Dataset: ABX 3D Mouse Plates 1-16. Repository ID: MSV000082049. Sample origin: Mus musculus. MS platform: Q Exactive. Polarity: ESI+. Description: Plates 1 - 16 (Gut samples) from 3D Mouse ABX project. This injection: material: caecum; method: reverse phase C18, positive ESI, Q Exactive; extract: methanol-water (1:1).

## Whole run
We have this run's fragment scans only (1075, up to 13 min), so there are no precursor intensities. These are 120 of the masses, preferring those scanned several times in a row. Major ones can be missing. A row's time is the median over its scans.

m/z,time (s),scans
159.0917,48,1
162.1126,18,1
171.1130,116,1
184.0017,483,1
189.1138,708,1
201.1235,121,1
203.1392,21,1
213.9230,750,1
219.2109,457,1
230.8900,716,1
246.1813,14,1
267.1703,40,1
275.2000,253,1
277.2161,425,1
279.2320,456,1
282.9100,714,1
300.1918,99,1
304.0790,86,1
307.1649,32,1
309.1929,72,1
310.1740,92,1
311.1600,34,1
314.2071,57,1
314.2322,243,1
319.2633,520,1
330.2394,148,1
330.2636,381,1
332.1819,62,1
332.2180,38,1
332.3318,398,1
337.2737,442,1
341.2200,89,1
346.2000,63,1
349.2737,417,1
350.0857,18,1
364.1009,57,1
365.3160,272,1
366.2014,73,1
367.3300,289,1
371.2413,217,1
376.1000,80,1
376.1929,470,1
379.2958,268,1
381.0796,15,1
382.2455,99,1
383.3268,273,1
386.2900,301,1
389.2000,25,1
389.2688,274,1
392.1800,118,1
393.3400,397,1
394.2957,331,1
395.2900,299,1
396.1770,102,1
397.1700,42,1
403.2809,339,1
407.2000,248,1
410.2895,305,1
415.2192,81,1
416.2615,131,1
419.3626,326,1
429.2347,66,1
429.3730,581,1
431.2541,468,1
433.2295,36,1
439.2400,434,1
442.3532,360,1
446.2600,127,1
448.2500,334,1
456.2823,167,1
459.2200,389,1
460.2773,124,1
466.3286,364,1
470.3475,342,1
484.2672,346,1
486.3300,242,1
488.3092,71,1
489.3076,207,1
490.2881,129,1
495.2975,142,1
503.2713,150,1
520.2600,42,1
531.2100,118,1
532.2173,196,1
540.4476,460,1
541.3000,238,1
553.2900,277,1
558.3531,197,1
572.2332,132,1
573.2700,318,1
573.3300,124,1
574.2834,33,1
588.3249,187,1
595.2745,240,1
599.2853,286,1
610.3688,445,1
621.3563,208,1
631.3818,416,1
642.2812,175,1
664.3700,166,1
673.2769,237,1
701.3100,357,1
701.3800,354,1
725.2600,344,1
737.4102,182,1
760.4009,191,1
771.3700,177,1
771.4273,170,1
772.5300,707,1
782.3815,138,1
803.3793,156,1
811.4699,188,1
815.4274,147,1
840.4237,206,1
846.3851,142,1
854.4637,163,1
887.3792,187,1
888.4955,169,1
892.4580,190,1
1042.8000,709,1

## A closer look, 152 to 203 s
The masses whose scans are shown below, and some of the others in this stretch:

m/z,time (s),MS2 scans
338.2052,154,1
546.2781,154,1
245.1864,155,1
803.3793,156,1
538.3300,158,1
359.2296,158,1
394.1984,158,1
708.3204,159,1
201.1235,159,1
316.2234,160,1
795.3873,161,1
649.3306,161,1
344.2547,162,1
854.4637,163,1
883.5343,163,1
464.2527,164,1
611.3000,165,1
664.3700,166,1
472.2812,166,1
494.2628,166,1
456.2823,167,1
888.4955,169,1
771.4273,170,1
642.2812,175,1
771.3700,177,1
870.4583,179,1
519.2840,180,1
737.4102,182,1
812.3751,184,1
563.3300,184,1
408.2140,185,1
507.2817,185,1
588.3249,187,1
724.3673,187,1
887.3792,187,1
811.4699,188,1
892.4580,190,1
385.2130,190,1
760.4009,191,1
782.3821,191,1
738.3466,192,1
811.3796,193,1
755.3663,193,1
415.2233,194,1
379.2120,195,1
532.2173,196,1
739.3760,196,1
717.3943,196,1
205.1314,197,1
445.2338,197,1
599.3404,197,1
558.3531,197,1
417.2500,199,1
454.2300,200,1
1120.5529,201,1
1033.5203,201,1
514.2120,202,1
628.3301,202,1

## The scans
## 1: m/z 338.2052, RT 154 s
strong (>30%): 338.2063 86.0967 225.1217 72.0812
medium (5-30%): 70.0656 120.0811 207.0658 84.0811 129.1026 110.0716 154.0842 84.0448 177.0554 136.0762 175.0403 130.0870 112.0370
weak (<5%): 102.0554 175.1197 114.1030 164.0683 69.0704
Ion C15H29N3NaO4+, likely [M+Na]+ of C15H29N3O4; structure open. Estimated probability 0.95.
Fragment ions: m/z 69.0704 C5H9+; m/z 70.0656 C4H8N+; m/z 72.0812 C4H10N+; m/z 84.0448 C4H6NO+; m/z 84.0811 C5H10N+; m/z 86.0967 C5H12N+; m/z 102.0554 C4H8NO2+; m/z 110.0716 C5H8N3+; m/z 112.0370 C3H7NNaO2+; m/z 114.1030 C5H12N3+; m/z 120.0811 C8H10N+; m/z 130.0870 C6H12NO2+; m/z 136.0762 C8H10NO+; m/z 154.0842 C6H13NNaO2+; m/z 164.0683 C7H11NNaO2+; m/z 177.0554 C10H9O3+; m/z 225.1217 C9H18N2NaO3+; m/z 338.2063 C15H29N3NaO4+ precursor

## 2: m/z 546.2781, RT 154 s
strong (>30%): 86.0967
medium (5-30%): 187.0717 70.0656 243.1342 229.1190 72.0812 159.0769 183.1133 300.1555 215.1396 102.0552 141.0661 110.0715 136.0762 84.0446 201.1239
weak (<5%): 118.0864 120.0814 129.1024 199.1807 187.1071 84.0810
Ion C23H40N5O10+, likely [M+H]+ of C23H39N5O10; structure open. Estimated probability 0.98.
Fragment ions: m/z 70.0656 C4H8N+; m/z 72.0812 C4H10N+; m/z 84.0446 C4H6NO+; m/z 86.0967 C5H12N+; m/z 102.0552 C4H8NO2+; m/z 110.0715 C5H8N3+; m/z 118.0864 C5H12NO2+; m/z 120.0814 C8H10N+; m/z 136.0762 C8H10NO+; m/z 141.0661 C6H9N2O2+; m/z 159.0769 C6H11N2O3+; m/z 183.1133 C9H15N2O2+; m/z 187.0717 C7H11N2O4+; m/z 199.1807 C11H23N2O+; m/z 201.1239 C9H17N2O3+; m/z 215.1396 C10H19N2O3+; m/z 229.1190 C10H17N2O4+; m/z 243.1342 C11H19N2O4+; m/z 300.1555 C13H22N3O5+

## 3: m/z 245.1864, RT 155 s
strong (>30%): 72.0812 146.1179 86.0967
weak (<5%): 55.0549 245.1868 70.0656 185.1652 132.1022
Ion C12H25N2O3+, likely [M+H]+ of C12H24N2O3; structure open. Estimated probability 1.00.
Fragment ions: m/z 55.0549 C4H7+; m/z 70.0656 C4H8N+; m/z 72.0812 C4H10N+; m/z 86.0967 C5H12N+; m/z 146.1179 C7H16NO2+ (loss of C5H9NO); m/z 245.1868 C12H25N2O3+ precursor

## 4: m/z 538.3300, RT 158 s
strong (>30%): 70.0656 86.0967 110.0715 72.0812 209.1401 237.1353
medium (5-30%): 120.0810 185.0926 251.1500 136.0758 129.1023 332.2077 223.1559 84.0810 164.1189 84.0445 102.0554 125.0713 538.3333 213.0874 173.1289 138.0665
Fragments with one fitting formula: 173.1289 C8H17N2O2+, 138.0665 C6H8N3O+, 136.0758 C8H10NO+, 125.0713 C6H9N2O+, 120.0810 C8H10N+, 110.0715 C5H8N3+, 102.0554 C4H8NO2+, 86.0967 C5H12N+, 84.0810 C5H10N+, 84.0445 C4H6NO+, 72.0812 C4H10N+, 70.0656 C4H8N+. Possible markers: 136.0758 (tyrosine immonium), 120.0810 (phenylalanine immonium), 110.0715 (histidine immonium).

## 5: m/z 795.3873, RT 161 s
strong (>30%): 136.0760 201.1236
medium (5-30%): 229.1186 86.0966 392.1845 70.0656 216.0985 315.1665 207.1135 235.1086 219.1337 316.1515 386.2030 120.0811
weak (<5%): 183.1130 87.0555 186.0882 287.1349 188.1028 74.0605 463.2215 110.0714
Fragments with one fitting formula: 136.0760 C8H10NO+, 120.0811 C8H10N+, 86.0966 C5H12N+, 70.0656 C4H8N+. Possible markers: 136.0760 (tyrosine immonium).

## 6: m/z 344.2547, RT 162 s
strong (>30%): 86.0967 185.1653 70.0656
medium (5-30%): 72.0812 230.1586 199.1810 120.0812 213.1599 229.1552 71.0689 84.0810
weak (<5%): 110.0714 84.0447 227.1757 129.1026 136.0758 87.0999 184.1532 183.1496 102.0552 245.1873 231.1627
Ion C17H34N3O4+, likely [M+H]+ of C17H33N3O4; structure open. Estimated probability 0.93.
Fragment ions: m/z 70.0656 C4H8N+; m/z 72.0812 C4H10N+; m/z 84.0447 C4H6NO+; m/z 84.0810 C5H10N+; m/z 86.0967 C5H12N+; m/z 110.0714 C5H8N3+; m/z 120.0812 C8H10N+; m/z 185.1653 C10H21N2O+; m/z 199.1810 C11H23N2O+; m/z 213.1599 C11H21N2O2+; m/z 229.1552 C11H21N2O3+

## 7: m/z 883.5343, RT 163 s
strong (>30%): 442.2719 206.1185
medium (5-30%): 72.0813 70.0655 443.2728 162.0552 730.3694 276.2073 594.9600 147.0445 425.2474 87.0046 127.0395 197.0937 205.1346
Ion formula C50H71N6O8+; adduct and structure open. Estimated probability 0.91.
Fragment ions: m/z 70.0655 C4H8N+; m/z 72.0813 C4H10N+; m/z 127.0395 C6H7O3+; m/z 147.0445 C9H7O2+; m/z 162.0552 C9H8NO2+; m/z 205.1346 C12H17N2O+; m/z 206.1185 C12H16NO2+; m/z 276.2073 C16H26N3O+; m/z 442.2719 C25H36N3O4+

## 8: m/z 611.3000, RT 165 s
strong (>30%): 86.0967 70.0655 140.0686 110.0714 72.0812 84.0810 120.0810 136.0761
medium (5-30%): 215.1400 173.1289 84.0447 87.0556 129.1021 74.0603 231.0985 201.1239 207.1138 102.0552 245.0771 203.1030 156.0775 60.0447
Fragments with one fitting formula: 173.1289 C8H17N2O2+, 136.0761 C8H10NO+, 120.0810 C8H10N+, 110.0714 C5H8N3+, 102.0552 C4H8NO2+, 87.0556 C3H7N2O+, 86.0967 C5H12N+, 84.0810 C5H10N+, 84.0447 C4H6NO+, 74.0603 C3H8NO+, 72.0812 C4H10N+, 70.0655 C4H8N+, 60.0447 C2H6NO+. Possible markers: 136.0761 (tyrosine immonium), 120.0810 (phenylalanine immonium), 110.0714 (histidine immonium).

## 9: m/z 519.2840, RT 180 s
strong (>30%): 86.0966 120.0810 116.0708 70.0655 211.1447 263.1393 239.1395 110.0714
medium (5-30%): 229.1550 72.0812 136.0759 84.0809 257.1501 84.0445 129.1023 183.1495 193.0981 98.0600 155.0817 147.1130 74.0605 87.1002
Ion C26H39N4O7+, likely [M+H]+ of C26H38N4O7; structure open. Estimated probability 0.94. Class: Carboxylic acids and derivatives.
Fragment ions: m/z 70.0655 C4H8N+; m/z 72.0812 C4H10N+; m/z 74.0605 C3H8NO+; m/z 84.0445 C4H6NO+; m/z 84.0809 C5H10N+; m/z 86.0966 C5H12N+; m/z 98.0600 C5H8NO+; m/z 110.0714 C5H8N3+; m/z 116.0708 C5H10NO2+; m/z 120.0810 C8H10N+; m/z 136.0759 C8H10NO+; m/z 147.1130 C6H15N2O2+; m/z 155.0817 C7H11N2O2+; m/z 183.1495 C10H19N2O+; m/z 193.0981 C10H13N2O2+; m/z 211.1447 C11H19N2O2+; m/z 229.1550 C11H21N2O3+; m/z 239.1395 C12H19N2O3+; m/z 257.1501 C12H21N2O4+; m/z 263.1393 C14H19N2O3+

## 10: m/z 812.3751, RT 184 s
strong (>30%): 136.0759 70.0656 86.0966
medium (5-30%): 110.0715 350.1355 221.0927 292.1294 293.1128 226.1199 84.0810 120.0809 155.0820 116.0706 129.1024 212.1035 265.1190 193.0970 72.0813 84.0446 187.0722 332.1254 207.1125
Fragments with one fitting formula: 155.0820 C7H11N2O2+, 136.0759 C8H10NO+, 120.0809 C8H10N+, 116.0706 C5H10NO2+, 110.0715 C5H8N3+, 86.0966 C5H12N+, 84.0810 C5H10N+, 84.0446 C4H6NO+, 72.0813 C4H10N+, 70.0656 C4H8N+. Possible markers: 136.0759 (tyrosine immonium), 110.0715 (histidine immonium), 86.0966 (leucine or isoleucine immonium).

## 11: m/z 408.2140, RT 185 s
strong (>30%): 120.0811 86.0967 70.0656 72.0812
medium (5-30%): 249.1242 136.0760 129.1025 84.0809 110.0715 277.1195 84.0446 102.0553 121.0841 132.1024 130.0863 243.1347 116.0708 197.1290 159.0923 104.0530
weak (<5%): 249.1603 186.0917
Ion C20H30N3O6+, likely [M+H]+ of C20H29N3O6; structure open. Estimated probability 0.95.
Structure candidates for C20H29N3O6 [M+H]+, most likely first: 0.10 Glu-Phe-Ile, CCC(C)C(NC(=O)C(Cc1ccccc1)NC(=O)C(N)CCC(=O)O)C(=O)O; 0.07 Glu-Ile-Phe, CCC(C)C(NC(=O)C(N)CCC(=O)O)C(=O)NC(Cc1ccccc1)C(=O)O; 0.83 none of these
Fragment ions: m/z 70.0656 C4H8N+; m/z 72.0812 C4H10N+; m/z 84.0446 C4H6NO+; m/z 84.0809 C5H10N+; m/z 86.0967 C5H12N+; m/z 102.0553 C4H8NO2+; m/z 110.0715 C5H8N3+; m/z 116.0708 C5H10NO2+; m/z 120.0811 C8H10N+; m/z 130.0863 C6H12NO2+; m/z 132.1024 C6H14NO2+; m/z 136.0760 C8H10NO+; m/z 159.0923 C10H11N2+; m/z 186.0917 C12H12NO+; m/z 197.1290 C10H17N2O2+; m/z 243.1347 C11H19N2O4+; m/z 249.1242 C13H17N2O3+; m/z 249.1603 C14H21N2O2+; m/z 277.1195 C14H17N2O4+

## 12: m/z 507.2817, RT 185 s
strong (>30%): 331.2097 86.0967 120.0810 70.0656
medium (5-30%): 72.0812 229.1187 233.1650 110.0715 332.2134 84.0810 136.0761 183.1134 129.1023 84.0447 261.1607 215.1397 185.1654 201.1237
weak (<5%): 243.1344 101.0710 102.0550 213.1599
Ion C25H39N4O7+, likely [M+H]+ of C25H38N4O7; structure open. Estimated probability 0.94.
Fragment ions: m/z 70.0656 C4H8N+; m/z 72.0812 C4H10N+; m/z 84.0447 C4H6NO+; m/z 84.0810 C5H10N+; m/z 86.0967 C5H12N+; m/z 101.0710 C4H9N2O+; m/z 102.0550 C4H8NO2+; m/z 110.0715 C5H8N3+; m/z 120.0810 C8H10N+; m/z 136.0761 C8H10NO+; m/z 183.1134 C9H15N2O2+; m/z 185.1654 C10H21N2O+; m/z 201.1237 C9H17N2O3+; m/z 213.1599 C11H21N2O2+; m/z 215.1397 C10H19N2O3+; m/z 229.1187 C10H17N2O4+; m/z 233.1650 C14H21N2O+; m/z 243.1344 C11H19N2O4+; m/z 261.1607 C15H21N2O2+

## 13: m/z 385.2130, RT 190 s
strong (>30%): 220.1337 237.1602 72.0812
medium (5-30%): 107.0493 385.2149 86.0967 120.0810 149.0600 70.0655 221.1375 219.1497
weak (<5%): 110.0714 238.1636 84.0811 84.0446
Ion formula C22H29N2O4+; adduct and structure open. Estimated probability 0.98.
Fragment ions: m/z 70.0655 C4H8N+; m/z 72.0812 C4H10N+; m/z 86.0967 C5H12N+; m/z 107.0493 C7H7O+; m/z 120.0810 C8H10N+; m/z 149.0600 C9H9O2+; m/z 219.1497 C13H19N2O+; m/z 220.1337 C13H18NO2+; m/z 237.1602 C13H21N2O2+; m/z 385.2149 C22H29N2O4+ precursor

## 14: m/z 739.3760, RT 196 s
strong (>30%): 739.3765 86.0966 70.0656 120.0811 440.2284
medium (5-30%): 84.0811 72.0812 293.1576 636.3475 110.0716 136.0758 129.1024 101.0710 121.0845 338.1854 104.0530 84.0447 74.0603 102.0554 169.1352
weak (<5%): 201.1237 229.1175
Tentative composition C34H52N8NaO9+. Another ion of the same compound would help confirm this. Estimated probability 0.73.
Fragment ions: m/z 70.0656 C4H8N+; m/z 72.0812 C4H10N+; m/z 74.0603 C3H8NO+; m/z 84.0447 C4H6NO+; m/z 84.0811 C5H10N+; m/z 86.0966 C5H12N+; m/z 101.0710 C4H9N2O+; m/z 102.0554 C4H8NO2+; m/z 110.0716 C5H8N3+; m/z 120.0811 C8H10N+; m/z 136.0758 C8H10NO+; m/z 201.1237 C9H17N2O3+; m/z 229.1175 C9H14N6Na+; m/z 293.1576 C9H21N6O5+; m/z 636.3475 C31H47N7NaO6+; m/z 739.3765 C34H52N8NaO9+ precursor

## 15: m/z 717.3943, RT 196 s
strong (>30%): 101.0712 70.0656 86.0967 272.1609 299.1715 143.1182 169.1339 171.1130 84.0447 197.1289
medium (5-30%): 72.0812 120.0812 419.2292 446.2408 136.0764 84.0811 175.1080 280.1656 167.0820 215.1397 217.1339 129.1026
Ion C34H53N8O9+, likely [M+H]+ of C34H52N8O9; structure open. Estimated probability 0.74.
Fragment ions: m/z 70.0656 C4H8N+; m/z 72.0812 C4H10N+; m/z 84.0447 C4H6NO+; m/z 84.0811 C5H10N+; m/z 86.0967 C5H12N+; m/z 101.0712 C4H9N2O+; m/z 120.0812 C8H10N+; m/z 136.0764 C8H10NO+; m/z 143.1182 C7H15N2O+; m/z 167.0820 C8H11N2O2+; m/z 169.1339 C9H17N2O+; m/z 171.1130 C8H15N2O2+; m/z 175.1080 C7H15N2O3+; m/z 197.1289 C10H17N2O2+; m/z 215.1397 C10H19N2O3+; m/z 217.1339 C13H17N2O+; m/z 272.1609 C12H22N3O4+; m/z 280.1656 C14H22N3O3+

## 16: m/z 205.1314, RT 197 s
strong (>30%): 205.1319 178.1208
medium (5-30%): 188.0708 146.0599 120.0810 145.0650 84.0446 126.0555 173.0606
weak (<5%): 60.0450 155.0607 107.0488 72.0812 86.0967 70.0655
Tentative composition C10H18N2NaO+. Estimated probability 0.73.
Fragment ions: m/z 60.0450 C2H6NO+; m/z 72.0812 C4H10N+; m/z 84.0446 C4H6NO+; m/z 107.0488 C7H7O+; m/z 120.0810 C8H10N+; m/z 178.1208 C9H17NNaO+ (loss of HCN); m/z 205.1319 C10H18N2NaO+ precursor

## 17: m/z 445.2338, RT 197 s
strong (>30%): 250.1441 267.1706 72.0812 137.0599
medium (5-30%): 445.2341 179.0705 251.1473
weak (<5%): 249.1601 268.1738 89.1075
[M+H]+ of C24H32N2O6; best candidate, uncertain: JBIR-94, COc1cc(CCC(=O)NCCCCNC(=O)CCc2ccc(O)c(OC)c2)ccc1O. Estimated probability 0.70.
Structure candidates for C24H32N2O6 [M+H]+, most likely first: 0.70 JBIR-94, COc1cc(CCC(=O)NCCCCNC(=O)CCc2ccc(O)c(OC)c2)ccc1O; 0.30 none of these
Fragment ions: m/z 72.0812 C4H10N+; m/z 137.0599 C8H9O2+; m/z 179.0705 C10H11O3+; m/z 249.1601 C14H21N2O2+; m/z 250.1441 C14H20NO3+; m/z 267.1706 C14H23N2O3+; m/z 445.2341 C24H33N2O6+ precursor

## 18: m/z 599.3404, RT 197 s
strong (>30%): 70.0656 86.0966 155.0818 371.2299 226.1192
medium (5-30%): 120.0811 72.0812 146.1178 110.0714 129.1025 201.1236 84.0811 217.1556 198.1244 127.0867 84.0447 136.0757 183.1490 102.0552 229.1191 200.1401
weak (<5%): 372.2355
Tentative composition C27H47N6O9+. This scan alone may not settle the call. Estimated probability 0.67.
Fragment ions: m/z 70.0656 C4H8N+; m/z 72.0812 C4H10N+; m/z 84.0447 C4H6NO+; m/z 84.0811 C5H10N+; m/z 86.0966 C5H12N+; m/z 102.0552 C4H8NO2+; m/z 110.0714 C5H8N3+; m/z 120.0811 C8H10N+; m/z 127.0867 C6H11N2O+; m/z 136.0757 C8H10NO+; m/z 146.1178 C7H16NO2+; m/z 155.0818 C7H11N2O2+; m/z 183.1490 C10H19N2O+; m/z 198.1244 C9H16N3O2+; m/z 200.1401 C9H18N3O2+; m/z 201.1236 C9H17N2O3+; m/z 217.1556 C10H21N2O3+; m/z 226.1192 C10H16N3O3+

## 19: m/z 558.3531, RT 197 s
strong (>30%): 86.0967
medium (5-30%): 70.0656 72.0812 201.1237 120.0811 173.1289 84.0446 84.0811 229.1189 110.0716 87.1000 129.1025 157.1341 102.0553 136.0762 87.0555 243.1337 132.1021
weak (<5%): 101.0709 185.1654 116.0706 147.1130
Tentative composition C27H54NNaO7P+. The call may need more than this one scan. Estimated probability 0.58.
Fragment ions: m/z 70.0656 C4H8N+; m/z 72.0812 C4H10N+; m/z 84.0446 C4H6NO+; m/z 84.0811 C5H10N+; m/z 86.0967 C5H12N+; m/z 102.0553 C4H8NO2+; m/z 116.0706 C5H10NO2+; m/z 120.0811 C8H10N+; m/z 132.1021 C6H14NO2+; m/z 136.0762 C8H10NO+

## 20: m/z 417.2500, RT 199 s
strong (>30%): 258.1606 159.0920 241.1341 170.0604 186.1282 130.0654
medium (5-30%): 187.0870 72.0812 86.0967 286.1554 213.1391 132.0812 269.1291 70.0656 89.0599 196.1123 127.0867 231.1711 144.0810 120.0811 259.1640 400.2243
Tentatively CCC(C)C(NC(=O)C(NC(=O)C(N)Cc1c[nH]c2ccccc12)C(C)C)C(=O)O or a related isomer (C22H32N4O4, [M+H]+). Estimated probability 0.52.
Structure candidates for C22H32N4O4 [M+H]+, most likely first: 0.37 CCC(C)C(NC(=O)C(NC(=O)C(N)Cc1c[nH]c2ccccc12)C(C)C)C(=O)O; 0.17 CC(C)CC(NC(=O)C(NC(=O)C(N)Cc1c[nH]c2ccccc12)C(C)C)C(=O)O; 0.46 none of these
Fragment ions: m/z 70.0656 C4H8N+; m/z 72.0812 C4H10N+; m/z 86.0967 C5H12N+; m/z 120.0811 C8H10N+; m/z 127.0867 C6H11N2O+; m/z 130.0654 C9H8N+; m/z 132.0812 C9H10N+; m/z 144.0810 C10H10N+; m/z 159.0920 C10H11N2+; m/z 170.0604 C11H8NO+; m/z 186.1282 C13H16N+; m/z 187.0870 C11H11N2O+; m/z 196.1123 C14H14N+; m/z 213.1391 C14H17N2+; m/z 231.1711 C11H23N2O3+; m/z 241.1341 C15H17N2O+; m/z 258.1606 C15H20N3O+; m/z 269.1291 C16H17N2O2+; m/z 286.1554 C16H20N3O2+; m/z 400.2243 C22H30N3O4+ (loss of NH3)

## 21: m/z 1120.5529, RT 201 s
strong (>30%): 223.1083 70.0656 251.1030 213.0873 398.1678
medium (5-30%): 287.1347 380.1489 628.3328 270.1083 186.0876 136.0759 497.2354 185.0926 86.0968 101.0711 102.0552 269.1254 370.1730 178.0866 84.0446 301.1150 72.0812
Fragments with one fitting formula: 136.0759 C8H10NO+, 102.0552 C4H8NO2+, 101.0711 C4H9N2O+, 86.0968 C5H12N+, 84.0446 C4H6NO+, 72.0812 C4H10N+, 70.0656 C4H8N+. Possible markers: 70.0656 (proline immonium).

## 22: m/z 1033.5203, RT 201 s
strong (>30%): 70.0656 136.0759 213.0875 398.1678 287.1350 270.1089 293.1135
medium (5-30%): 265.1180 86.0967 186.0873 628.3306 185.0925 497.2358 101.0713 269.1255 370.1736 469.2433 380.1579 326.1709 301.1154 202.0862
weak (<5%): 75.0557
Ion C47H73N10O16+, likely [M+H]+ of C47H72N10O16; structure open. Estimated probability 0.87.
Fragment ions: m/z 70.0656 C4H8N+; m/z 86.0967 C5H12N+; m/z 101.0713 C4H9N2O+; m/z 136.0759 C8H10NO+; m/z 185.0925 C8H13N2O3+; m/z 186.0873 C7H12N3O3+; m/z 202.0862 C12H12NO2+; m/z 213.0875 C9H13N2O4+; m/z 265.1180 C13H17N2O4+; m/z 270.1089 C11H16N3O5+; m/z 293.1135 C14H17N2O5+; m/z 326.1709 C15H24N3O5+

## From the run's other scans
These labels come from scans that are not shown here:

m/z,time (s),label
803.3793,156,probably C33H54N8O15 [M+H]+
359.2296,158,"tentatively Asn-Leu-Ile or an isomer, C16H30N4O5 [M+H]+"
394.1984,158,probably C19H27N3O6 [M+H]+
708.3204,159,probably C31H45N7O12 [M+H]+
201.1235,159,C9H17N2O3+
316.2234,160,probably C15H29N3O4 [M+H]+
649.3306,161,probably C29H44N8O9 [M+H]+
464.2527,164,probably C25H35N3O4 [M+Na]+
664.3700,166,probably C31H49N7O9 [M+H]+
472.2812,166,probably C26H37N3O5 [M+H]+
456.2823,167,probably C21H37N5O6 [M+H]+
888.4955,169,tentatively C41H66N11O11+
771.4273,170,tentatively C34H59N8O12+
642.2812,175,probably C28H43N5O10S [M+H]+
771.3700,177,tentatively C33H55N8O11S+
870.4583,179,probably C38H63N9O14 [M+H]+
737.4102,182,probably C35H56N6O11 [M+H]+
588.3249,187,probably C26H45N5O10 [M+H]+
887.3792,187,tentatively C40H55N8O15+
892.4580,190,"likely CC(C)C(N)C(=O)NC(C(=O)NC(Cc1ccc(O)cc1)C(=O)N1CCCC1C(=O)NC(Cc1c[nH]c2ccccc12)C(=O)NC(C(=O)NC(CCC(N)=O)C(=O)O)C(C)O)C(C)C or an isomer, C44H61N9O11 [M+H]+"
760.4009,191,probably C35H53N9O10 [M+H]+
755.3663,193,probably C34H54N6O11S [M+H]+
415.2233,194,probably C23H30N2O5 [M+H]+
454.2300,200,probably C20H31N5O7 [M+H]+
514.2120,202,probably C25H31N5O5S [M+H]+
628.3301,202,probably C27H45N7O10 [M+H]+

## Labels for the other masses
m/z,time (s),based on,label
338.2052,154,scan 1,probably C15H29N3O4 [M+Na]+
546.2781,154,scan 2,probably C23H39N5O10 [M+H]+
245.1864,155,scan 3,probably C12H24N2O3 [M+H]+
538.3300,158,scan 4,no label
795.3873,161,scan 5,no label
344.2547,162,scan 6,probably C17H33N3O4 [M+H]+
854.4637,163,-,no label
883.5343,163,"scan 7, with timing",probably [2M+H]+ of the molecule that gives 464.2527 (C25H35N3O4)
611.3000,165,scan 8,no label
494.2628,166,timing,probably [M+Na]+ of the molecule that gives 472.2812 (C26H37N3O5)
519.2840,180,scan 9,probably C26H38N4O7 [M+H]+
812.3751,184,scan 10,no label
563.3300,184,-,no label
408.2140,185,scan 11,probably C20H29N3O6 [M+H]+
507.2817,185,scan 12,probably C25H38N4O7 [M+H]+
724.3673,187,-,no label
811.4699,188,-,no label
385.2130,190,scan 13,C22H29N2O4+
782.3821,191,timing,probably [M+Na]+ of the molecule that gives 760.4009 (C35H53N9O10)
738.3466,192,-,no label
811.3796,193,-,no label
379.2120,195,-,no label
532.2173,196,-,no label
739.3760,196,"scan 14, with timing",probably [M+Na]+ of the molecule that gives 717.3943 (C34H52N8O9)
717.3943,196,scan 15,probably C34H52N8O9 [M+H]+
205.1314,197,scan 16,tentatively C10H18N2NaO+
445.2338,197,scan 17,"tentatively JBIR-94, C24H32N2O6 [M+H]+"
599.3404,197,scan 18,tentatively C27H47N6O9+
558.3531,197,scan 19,tentatively C27H54NNaO7P+
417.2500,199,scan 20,"tentatively CCC(C)C(NC(=O)C(NC(=O)C(N)Cc1c[nH]c2ccccc12)C(C)C)C(=O)O or an isomer, C22H32N4O4 [M+H]+"
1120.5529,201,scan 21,no label
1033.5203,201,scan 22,probably C47H72N10O16 [M+H]+

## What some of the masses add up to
- At 164 s, 2 masses probably come from one molecule, C25H35N3O4: 464.2527 [M+Na]+ and 883.5343 [2M+H]+.
- At 166 s, 2 masses probably come from one molecule, C26H37N3O5: 472.2812 [M+H]+ and 494.2628 [M+Na]+.
- At 191 s, 2 masses probably come from one molecule, C35H53N9O10: 760.4009 [M+H]+ and 782.3821 [M+Na]+.
- At 196 s, 2 masses probably come from one molecule, C34H52N8O9: 717.3943 [M+H]+ and 739.3760 [M+Na]+.